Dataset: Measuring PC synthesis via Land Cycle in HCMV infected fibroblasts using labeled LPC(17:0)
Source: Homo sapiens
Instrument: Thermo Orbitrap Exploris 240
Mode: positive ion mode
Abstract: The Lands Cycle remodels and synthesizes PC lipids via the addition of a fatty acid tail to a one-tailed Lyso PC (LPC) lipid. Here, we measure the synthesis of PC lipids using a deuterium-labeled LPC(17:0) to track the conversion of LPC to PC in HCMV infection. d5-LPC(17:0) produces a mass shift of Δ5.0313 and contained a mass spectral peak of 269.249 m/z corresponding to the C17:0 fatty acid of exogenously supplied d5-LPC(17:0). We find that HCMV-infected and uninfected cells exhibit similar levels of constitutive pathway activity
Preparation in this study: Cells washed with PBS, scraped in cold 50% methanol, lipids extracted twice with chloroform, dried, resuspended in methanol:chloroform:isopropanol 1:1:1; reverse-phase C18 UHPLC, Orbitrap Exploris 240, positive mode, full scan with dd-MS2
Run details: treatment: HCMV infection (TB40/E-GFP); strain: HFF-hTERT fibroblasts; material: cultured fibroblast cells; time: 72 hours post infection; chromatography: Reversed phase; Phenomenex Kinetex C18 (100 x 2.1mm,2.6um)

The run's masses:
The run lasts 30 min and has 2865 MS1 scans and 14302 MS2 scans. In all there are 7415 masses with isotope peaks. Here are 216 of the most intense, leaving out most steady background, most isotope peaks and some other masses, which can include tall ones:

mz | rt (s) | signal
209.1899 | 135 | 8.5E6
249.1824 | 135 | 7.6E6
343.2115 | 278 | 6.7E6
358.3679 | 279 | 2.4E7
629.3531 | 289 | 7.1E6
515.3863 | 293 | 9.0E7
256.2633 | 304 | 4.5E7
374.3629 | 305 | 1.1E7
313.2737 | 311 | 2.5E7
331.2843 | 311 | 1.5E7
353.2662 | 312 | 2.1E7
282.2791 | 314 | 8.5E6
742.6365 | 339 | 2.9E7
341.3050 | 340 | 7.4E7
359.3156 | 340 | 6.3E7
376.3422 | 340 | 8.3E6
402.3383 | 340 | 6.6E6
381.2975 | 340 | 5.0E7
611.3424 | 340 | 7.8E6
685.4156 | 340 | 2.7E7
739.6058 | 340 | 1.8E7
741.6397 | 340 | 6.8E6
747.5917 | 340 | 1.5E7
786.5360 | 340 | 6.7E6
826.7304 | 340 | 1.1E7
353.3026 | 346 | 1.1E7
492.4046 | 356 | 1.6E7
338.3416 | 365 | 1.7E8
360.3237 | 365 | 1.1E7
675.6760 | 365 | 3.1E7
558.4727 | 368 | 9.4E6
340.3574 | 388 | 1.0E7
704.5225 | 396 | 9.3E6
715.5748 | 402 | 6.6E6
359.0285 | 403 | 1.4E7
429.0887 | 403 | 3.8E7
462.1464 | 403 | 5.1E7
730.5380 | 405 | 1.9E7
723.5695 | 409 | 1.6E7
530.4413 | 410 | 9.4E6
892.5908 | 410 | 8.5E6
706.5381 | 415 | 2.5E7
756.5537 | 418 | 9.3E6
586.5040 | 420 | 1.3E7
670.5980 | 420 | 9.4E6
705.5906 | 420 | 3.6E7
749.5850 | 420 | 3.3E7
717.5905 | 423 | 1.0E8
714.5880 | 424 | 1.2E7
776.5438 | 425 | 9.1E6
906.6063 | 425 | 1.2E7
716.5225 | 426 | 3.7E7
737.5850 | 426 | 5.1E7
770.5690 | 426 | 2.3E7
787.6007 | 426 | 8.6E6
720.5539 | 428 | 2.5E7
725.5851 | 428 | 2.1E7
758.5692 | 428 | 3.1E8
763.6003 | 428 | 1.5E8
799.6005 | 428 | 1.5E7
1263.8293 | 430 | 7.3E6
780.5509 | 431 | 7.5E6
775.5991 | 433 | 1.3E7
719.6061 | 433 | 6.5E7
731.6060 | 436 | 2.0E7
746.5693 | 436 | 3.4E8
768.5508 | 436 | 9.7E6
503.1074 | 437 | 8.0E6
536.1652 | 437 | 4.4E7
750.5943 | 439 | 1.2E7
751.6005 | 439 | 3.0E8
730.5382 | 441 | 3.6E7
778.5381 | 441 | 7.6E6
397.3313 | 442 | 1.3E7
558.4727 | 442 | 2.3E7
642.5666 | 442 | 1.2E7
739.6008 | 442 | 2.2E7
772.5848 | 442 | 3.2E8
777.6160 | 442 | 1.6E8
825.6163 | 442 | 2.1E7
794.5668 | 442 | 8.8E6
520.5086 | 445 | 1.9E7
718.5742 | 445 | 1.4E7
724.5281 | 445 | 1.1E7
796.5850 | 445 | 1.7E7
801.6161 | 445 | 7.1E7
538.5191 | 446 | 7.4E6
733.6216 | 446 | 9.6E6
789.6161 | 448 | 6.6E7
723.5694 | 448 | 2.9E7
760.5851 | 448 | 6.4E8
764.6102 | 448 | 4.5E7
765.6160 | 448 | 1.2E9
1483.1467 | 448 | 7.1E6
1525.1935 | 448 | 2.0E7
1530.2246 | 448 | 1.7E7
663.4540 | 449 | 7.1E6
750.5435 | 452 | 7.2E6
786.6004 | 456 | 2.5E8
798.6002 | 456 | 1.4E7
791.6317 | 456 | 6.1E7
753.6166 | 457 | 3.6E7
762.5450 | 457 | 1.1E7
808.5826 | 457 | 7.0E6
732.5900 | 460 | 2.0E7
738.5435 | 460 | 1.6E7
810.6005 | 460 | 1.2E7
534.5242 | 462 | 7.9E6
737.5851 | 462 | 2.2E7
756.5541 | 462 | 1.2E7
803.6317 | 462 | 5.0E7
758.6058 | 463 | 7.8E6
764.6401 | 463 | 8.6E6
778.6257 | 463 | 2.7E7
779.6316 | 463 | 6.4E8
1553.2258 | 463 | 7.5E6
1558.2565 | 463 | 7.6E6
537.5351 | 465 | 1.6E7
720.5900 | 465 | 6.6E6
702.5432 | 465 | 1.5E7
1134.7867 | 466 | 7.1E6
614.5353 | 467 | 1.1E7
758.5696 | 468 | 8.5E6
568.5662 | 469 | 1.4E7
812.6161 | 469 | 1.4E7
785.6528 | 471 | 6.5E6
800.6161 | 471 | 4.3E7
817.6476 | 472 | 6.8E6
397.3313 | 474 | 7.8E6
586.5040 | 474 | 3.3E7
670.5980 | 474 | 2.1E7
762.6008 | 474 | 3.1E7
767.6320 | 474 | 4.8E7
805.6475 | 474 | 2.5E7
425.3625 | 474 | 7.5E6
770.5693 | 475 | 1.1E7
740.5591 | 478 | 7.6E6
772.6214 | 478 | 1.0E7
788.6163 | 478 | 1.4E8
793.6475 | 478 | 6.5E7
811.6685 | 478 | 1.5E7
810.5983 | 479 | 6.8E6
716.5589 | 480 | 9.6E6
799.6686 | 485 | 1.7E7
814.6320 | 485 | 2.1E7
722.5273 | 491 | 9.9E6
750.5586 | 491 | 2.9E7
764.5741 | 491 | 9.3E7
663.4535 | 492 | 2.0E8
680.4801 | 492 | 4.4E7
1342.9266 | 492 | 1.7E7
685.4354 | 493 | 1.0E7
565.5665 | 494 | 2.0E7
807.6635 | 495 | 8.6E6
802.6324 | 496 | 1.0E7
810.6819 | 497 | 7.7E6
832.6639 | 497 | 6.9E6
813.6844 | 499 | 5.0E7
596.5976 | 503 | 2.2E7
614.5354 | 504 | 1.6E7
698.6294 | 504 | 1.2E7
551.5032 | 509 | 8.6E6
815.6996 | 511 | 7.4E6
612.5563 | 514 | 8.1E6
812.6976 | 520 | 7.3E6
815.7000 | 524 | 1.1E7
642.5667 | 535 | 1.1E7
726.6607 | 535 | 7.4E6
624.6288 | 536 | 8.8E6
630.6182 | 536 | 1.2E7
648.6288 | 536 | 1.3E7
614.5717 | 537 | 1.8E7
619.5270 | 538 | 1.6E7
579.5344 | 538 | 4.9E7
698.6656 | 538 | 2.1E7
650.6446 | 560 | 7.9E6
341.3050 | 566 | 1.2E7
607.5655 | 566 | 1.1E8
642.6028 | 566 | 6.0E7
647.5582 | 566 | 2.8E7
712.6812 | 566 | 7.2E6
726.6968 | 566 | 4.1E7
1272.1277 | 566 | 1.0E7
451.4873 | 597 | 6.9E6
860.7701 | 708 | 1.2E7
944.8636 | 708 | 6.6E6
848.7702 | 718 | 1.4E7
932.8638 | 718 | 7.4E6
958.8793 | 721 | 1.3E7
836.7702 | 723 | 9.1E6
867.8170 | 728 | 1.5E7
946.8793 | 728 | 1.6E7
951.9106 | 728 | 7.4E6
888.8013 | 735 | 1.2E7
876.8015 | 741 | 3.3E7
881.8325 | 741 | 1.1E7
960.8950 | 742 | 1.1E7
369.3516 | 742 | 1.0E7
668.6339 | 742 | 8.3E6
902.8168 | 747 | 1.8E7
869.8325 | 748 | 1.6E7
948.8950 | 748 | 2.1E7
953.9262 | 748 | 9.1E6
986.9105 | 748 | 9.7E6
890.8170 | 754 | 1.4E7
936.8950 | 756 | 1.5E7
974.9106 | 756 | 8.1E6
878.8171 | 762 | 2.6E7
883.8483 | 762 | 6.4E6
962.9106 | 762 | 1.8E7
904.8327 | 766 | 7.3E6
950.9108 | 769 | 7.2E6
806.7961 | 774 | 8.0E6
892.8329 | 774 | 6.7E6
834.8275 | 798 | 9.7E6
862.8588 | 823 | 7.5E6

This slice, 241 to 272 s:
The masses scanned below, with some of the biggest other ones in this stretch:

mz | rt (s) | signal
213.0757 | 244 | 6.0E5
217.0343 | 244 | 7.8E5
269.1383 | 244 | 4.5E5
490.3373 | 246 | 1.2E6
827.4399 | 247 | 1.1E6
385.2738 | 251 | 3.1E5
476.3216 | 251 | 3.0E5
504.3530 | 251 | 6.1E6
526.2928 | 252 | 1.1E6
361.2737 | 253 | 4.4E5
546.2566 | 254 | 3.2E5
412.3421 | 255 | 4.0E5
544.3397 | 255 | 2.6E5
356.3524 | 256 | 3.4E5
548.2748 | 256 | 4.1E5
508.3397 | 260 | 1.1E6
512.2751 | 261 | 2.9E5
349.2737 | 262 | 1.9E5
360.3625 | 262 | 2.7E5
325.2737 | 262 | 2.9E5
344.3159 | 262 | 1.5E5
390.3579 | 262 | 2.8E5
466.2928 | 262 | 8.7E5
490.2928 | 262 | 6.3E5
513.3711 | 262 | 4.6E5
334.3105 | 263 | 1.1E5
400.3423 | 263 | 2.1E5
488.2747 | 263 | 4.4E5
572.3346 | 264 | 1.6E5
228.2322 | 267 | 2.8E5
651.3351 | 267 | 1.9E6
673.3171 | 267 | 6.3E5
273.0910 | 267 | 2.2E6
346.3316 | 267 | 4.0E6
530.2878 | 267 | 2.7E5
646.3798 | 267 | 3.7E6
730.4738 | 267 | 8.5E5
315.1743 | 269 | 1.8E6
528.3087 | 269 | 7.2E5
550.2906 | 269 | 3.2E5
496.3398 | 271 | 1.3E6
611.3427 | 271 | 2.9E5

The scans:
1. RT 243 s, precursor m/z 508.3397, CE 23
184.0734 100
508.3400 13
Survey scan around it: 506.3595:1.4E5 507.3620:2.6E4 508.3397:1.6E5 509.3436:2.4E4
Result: The ion is C25H51NO7P+.
Annotated peaks: 508.3400 = C25H51NO7P+ (precursor) | 184.0734 = C5H15NO4P+

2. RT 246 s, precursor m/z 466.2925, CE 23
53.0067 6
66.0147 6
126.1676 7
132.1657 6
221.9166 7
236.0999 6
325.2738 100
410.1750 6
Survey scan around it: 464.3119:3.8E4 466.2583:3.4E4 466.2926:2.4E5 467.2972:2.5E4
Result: Level 3: LPE 17:1 | C22H44NO7P | [M+H]+.
Annotated peaks: 325.2738 = C20H37O3+ (loss of C2H8NO4P)

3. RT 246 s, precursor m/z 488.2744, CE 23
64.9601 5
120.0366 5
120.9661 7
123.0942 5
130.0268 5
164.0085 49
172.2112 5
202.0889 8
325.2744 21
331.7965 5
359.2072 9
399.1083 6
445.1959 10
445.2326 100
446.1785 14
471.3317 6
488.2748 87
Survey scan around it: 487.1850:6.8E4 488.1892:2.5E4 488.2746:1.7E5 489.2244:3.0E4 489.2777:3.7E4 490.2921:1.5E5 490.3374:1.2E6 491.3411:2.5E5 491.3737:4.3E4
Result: Comes out with scan 2, and together they fit one molecule, C22H44NO7P, as [M+H]+ there and [M+Na]+ here. So this ion is probably C22H44NNaO7P+.
Annotated peaks: 488.2748 = C22H44NNaO7P+ (precursor) | 445.2326 = C20H39NaO7P+ (loss of C2H5N) | 325.2744 = C20H37O3+ (loss of C2H7NNaO4P) | 164.0085 = C2H8NNaO4P+

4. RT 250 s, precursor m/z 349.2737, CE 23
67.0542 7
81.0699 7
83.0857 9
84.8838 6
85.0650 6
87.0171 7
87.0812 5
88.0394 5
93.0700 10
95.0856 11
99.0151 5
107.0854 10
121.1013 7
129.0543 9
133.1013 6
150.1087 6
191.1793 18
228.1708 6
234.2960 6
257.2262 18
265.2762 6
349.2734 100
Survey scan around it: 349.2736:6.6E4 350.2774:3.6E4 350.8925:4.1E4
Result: The ion is C22H37O3+.
Candidates for C22H36O3 [M+H]+, with the chance of each: 0.14 incensole acetate, CC(=O)OC1CCC(C)=CCCC(C)=CCC2(C(C)C)CCC1(C)O2 | 0.12 CCOC(=O)C=C(C)C=CC1C(C)(O)CCC2C(C)(C)CCCC21C | 0.03 CCC(=O)OC1CCC2C3CCC4CC(O)CCC4(C)C3CCC12C (in silico) | 0.71 none of these
Annotated peaks: 349.2734 = C22H37O3+ (precursor) | 257.2262 = C19H29+ (loss of C3H8O3) | 191.1793 = C14H23+ (loss of C8H14O3) | 133.1013 = C10H13+ | 129.0543 = C6H9O3+ | 121.1013 = C9H13+ | 107.0854 = C8H11+ | 95.0856 = C7H11+ | 93.0700 = C7H9+ | 87.0812 = C5H11O+ | 85.0650 = C5H9O+ | 83.0857 = C6H11+ | 81.0699 = C6H9+ | 67.0542 = C5H7+

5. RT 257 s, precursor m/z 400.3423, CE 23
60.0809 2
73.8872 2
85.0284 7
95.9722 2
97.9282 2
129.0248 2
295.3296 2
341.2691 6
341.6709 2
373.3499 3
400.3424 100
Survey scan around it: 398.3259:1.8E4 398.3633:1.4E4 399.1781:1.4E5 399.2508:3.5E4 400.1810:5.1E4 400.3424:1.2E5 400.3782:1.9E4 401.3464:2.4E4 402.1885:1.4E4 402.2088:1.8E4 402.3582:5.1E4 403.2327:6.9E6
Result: Level 3: CAR 16:0 | C23H45NO4 | [M+H]+. Branching and the place of the chain on the backbone are not determined.
Annotated peaks: 400.3424 = C23H46NO4+ (precursor) | 341.2691 = C20H37O4+ (loss of C3H9N) | 85.0284 = C4H5O2+ | 60.0809 = C3H10N+

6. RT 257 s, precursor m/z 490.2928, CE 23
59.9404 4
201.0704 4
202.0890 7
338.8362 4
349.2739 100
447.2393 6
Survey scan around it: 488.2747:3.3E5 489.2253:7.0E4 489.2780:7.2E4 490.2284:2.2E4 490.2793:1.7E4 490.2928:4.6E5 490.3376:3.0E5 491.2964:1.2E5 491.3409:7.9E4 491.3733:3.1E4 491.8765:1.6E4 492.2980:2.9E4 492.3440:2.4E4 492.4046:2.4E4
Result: [M+H]+ of LPE 19:3, C24H44NO7P (rule-based lipid annotation).
Annotated peaks: 349.2739 = C22H37O3+ (loss of C2H8NO4P) | 201.0704 = C16H9+

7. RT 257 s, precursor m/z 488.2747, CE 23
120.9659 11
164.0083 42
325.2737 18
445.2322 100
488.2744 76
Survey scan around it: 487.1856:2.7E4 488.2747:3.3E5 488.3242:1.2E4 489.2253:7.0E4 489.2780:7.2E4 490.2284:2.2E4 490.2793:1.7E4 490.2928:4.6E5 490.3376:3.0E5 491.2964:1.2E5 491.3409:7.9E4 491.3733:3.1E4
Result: Appears at about the same time as scan 2, and the two masses fit one molecule, C22H44NO7P, as [M+H]+ there and [M+Na]+ here. That would make the ion C22H44NNaO7P+.
Annotated peaks: 488.2744 = C22H44NNaO7P+ (precursor) | 445.2322 = C20H39NaO7P+ (loss of C2H5N) | 325.2737 = C20H37O3+ (loss of C2H7NNaO4P) | 164.0083 = C2H8NNaO4P+

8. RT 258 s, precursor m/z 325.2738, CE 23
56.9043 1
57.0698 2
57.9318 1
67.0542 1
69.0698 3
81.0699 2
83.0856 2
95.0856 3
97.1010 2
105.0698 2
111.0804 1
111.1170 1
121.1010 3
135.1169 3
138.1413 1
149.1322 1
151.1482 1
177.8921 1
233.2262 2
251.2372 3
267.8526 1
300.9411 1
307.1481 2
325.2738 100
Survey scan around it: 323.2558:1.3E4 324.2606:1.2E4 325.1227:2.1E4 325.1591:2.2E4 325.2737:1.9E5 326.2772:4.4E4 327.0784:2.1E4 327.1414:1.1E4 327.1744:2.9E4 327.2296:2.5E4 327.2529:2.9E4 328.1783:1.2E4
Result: This mass peaks at the same time as that of scan 2, whose fragments include this mass, so it may be a piece broken off in the ion source. Going by this scan only: The ion is C20H37O3+. Possibly formed in the source.
Annotated peaks: 325.2738 = C20H37O3+ (precursor) | 251.2372 = C17H31O+ (loss of C3H6O2) | 233.2262 = C17H29+ (loss of C3H8O3) | 151.1482 = C11H19+ (loss of C9H18O3) | 149.1322 = C11H17+ (loss of C9H20O3) | 135.1169 = C10H15+ (loss of C10H22O3) | 121.1010 = C9H13+ | 111.1170 = C8H15+ | 111.0804 = C7H11O+ | 105.0698 = C8H9+ | 97.1010 = C7H13+ | 95.0856 = C7H11+ | 83.0856 = C6H11+ | 81.0699 = C6H9+ | 69.0698 = C5H9+ | 67.0542 = C5H7+ | 57.0698 = C4H9+

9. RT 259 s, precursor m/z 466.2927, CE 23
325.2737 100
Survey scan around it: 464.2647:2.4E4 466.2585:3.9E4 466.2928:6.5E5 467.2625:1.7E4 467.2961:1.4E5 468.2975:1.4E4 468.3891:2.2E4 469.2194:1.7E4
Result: LPE 17:1, C22H44NO7P, [M+H]+; lysophosphatidylethanolamine by its class-specific fragments. Double-bond position and branching are not determined.
Annotated peaks: 325.2737 = C20H37O3+ (loss of C2H8NO4P)

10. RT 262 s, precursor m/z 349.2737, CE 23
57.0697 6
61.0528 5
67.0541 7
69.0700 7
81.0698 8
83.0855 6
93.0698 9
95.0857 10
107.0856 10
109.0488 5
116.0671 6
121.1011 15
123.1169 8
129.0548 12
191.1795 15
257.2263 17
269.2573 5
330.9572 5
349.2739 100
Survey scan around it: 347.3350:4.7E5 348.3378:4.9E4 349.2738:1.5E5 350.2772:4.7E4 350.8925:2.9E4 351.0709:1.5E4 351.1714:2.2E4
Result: Best ion formula, uncertain: C22H37O3+.
Annotated peaks: 349.2739 = C22H37O3+ (precursor) | 257.2263 = C19H29+ (loss of C3H8O3) | 191.1795 = C14H23+ (loss of C8H14O3) | 129.0548 = C6H9O3+ | 123.1169 = C9H15+ | 121.1011 = C9H13+ | 107.0856 = C8H11+ | 95.0857 = C7H11+ | 93.0698 = C7H9+ | 83.0855 = C6H11+ | 81.0698 = C6H9+ | 69.0700 = C5H9+ | 67.0541 = C5H7+ | 57.0697 = C4H9+

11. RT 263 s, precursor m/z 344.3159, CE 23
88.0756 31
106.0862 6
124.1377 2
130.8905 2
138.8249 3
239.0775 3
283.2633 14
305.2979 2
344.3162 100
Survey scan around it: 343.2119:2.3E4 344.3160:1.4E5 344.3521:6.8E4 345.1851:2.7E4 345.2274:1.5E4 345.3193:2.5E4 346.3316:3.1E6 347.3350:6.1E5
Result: Tentatively N,N-bis(2-hydroxyethyl)hexadecanamide, CCCCCCCCCCCCCCCC(=O)N(CCO)CCO or a related isomer (C20H41NO3, [M+H]+).
Annotated peaks: 344.3162 = C20H42NO3+ (precursor) | 283.2633 = C18H35O2+ (loss of C2H7NO) | 106.0862 = C4H12NO2+ | 88.0756 = C4H10NO+

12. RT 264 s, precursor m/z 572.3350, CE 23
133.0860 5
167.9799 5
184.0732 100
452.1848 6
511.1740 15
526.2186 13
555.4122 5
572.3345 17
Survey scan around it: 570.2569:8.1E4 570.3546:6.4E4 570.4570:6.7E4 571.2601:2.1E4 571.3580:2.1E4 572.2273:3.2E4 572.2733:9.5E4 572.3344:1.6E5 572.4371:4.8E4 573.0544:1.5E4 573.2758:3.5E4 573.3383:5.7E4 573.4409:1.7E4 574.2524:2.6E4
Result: Best ion formula, uncertain: C29H51NO8P+. This scan alone may not settle the call. The spectrum may be mixed.
Annotated peaks: 572.3345 = C29H51NO8P+ (precursor) | 184.0732 = C5H15NO4P+

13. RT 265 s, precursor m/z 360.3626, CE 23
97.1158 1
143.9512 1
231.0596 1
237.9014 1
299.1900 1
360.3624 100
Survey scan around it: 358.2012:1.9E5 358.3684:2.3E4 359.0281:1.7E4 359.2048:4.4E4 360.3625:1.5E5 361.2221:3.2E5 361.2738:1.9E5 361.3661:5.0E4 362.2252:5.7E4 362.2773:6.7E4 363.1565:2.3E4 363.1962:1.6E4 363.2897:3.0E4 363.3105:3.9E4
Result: Best ion formula, uncertain: C25H46N+.

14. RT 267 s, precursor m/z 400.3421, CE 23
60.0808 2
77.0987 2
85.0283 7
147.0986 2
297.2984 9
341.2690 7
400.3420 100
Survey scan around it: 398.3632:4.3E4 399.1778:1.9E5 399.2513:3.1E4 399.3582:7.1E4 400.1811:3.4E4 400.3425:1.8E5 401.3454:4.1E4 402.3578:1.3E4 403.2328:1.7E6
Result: Fragments are those of a acylcarnitine. Mass fits CAR 16:0, C23H45NO4, as [M+H]+.
Annotated peaks: 400.3420 = C23H46NO4+ (precursor) | 341.2690 = C20H37O4+ (loss of C3H9N) | 85.0283 = C4H5O2+ | 60.0808 = C3H10N+

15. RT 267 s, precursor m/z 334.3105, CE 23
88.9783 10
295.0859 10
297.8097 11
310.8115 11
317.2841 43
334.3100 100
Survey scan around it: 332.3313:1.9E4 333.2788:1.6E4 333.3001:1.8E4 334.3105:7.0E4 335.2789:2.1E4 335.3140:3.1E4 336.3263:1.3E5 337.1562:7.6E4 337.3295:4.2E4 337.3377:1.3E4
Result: The ion is C22H40NO+.
Annotated peaks: 334.3100 = C22H40NO+ (precursor) | 317.2841 = C22H37O+ (loss of NH3)

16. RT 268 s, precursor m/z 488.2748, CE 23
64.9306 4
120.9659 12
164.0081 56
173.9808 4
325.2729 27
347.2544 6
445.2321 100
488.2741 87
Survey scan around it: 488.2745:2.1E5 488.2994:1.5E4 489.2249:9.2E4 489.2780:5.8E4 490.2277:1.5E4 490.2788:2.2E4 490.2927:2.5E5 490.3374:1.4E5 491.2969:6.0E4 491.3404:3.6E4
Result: This mass peaks at the same time as that of scan 2, and the two masses fit one molecule, C22H44NO7P, as [M+H]+ there and [M+Na]+ here. So this ion is probably C22H44NNaO7P+.
Annotated peaks: 488.2741 = C22H44NNaO7P+ (precursor) | 445.2321 = C20H39NaO7P+ (loss of C2H5N) | 325.2729 = C20H37O3+ (loss of C2H7NNaO4P) | 164.0081 = C2H8NNaO4P+

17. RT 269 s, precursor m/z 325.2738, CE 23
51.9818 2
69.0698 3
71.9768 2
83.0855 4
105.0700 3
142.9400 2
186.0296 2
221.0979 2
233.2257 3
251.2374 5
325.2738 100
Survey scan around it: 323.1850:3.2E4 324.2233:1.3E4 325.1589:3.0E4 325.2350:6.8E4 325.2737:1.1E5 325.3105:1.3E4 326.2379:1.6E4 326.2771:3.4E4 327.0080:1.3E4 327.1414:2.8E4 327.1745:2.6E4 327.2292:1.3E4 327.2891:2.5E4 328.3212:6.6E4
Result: This mass peaks at the same time as that of scan 2, whose fragments include this mass, so it may be a piece formed before the scan. Without that clue: A weak lead: MG 17:1, C20H38O4, [M+H-H2O]+. This scan alone may not settle the call. The spectrum may be mixed.
Annotated peaks: 325.2738 = C20H37O3+ (precursor) | 251.2374 = C17H31O+ (loss of C3H6O2) | 233.2257 = C17H29+ (loss of C3H8O3) | 105.0700 = C8H9+ | 83.0855 = C6H11+ | 69.0698 = C5H9+

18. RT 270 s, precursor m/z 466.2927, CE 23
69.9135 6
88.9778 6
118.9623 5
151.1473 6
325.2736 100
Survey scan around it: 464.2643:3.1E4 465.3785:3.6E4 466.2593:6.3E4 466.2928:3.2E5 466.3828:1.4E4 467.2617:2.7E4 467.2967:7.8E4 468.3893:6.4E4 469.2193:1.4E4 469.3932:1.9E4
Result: [M+H]+ of LPE 17:1, C22H44NO7P (rule-based lipid annotation). The chain is known only by its carbons and double bonds.
Annotated peaks: 325.2736 = C20H37O3+ (loss of C2H8NO4P) | 151.1473 = C11H19+

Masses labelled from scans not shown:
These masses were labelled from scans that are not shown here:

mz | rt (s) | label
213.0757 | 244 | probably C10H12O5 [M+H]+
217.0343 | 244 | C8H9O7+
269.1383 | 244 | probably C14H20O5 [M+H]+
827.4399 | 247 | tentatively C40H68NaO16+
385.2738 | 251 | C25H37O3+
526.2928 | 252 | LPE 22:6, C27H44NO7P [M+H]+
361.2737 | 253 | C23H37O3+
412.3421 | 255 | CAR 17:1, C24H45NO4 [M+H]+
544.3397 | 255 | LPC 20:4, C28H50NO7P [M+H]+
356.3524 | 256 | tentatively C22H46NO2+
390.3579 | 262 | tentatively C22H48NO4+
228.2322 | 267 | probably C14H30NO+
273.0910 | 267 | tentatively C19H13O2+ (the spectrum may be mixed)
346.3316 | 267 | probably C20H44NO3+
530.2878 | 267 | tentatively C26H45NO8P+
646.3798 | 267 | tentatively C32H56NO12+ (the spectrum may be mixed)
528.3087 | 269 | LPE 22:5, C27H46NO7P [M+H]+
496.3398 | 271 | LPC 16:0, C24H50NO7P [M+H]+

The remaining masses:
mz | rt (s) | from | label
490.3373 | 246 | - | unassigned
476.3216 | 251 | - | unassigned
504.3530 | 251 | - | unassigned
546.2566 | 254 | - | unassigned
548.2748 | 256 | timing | probably [M+Na]+ of the molecule that gives 526.2928 (LPE 22:6)
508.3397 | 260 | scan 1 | C25H51NO7P+
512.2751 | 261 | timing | probably [M+Na]+ of the molecule that gives 490.2928 (LPE 19:3)
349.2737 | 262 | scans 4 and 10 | C22H37O3+
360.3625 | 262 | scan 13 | tentatively C25H46N+
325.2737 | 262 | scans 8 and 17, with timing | tentatively MG 17:1, C20H38O4 [M+H-H2O]+ (the spectrum may be mixed), though it may just be an in-source fragment of the molecule that gives 466.2928 (LPE 17:1)
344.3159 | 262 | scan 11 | tentatively N,N-bis(2-hydroxyethyl)hexadecanamide or an isomer, C20H41NO3 [M+H]+, usually a lab contaminant
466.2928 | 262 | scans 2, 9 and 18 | LPE 17:1, C22H44NO7P [M+H]+
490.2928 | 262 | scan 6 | LPE 19:3, C24H44NO7P [M+H]+
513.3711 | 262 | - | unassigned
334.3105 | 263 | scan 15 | C22H40NO+
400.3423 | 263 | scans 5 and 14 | CAR 16:0, C23H45NO4 [M+H]+
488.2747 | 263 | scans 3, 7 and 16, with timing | probably [M+Na]+ of the molecule that gives 466.2928 (LPE 17:1)
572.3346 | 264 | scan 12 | tentatively C29H51NO8P+ (the spectrum may be mixed)
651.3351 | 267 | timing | probably [M+Na]+ of the molecule that gives 646.3798 (tentatively C32H52O12)
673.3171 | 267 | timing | probably [M+2Na-H]+ of the molecule that gives 646.3798 (tentatively C32H52O12)
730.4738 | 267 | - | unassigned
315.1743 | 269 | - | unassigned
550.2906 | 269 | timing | probably [M+Na]+ of the molecule that gives 528.3087 (LPE 22:5)
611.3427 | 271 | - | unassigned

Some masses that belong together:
- At 252 s, 2 masses probably come from one molecule, LPE 22:6 (C27H44NO7P): 526.2928 [M+H]+ and 548.2748 [M+Na]+.
- At 262 s, 2 masses probably come from one molecule, LPE 17:1 (C22H44NO7P): 466.2928 [M+H]+ and 488.2747 [M+Na]+.
- At 262 s, 2 masses probably come from one molecule, LPE 19:3 (C24H44NO7P): 490.2928 [M+H]+ and 512.2751 [M+Na]+.
- At 267 s, 3 masses probably come from one molecule, C32H52O12: 646.3798 [M+NH4]+, 651.3351 [M+Na]+ and 673.3171 [M+2Na-H]+.
- At 269 s, 2 masses probably come from one molecule, LPE 22:5 (C27H46NO7P): 528.3087 [M+H]+ and 550.2906 [M+Na]+.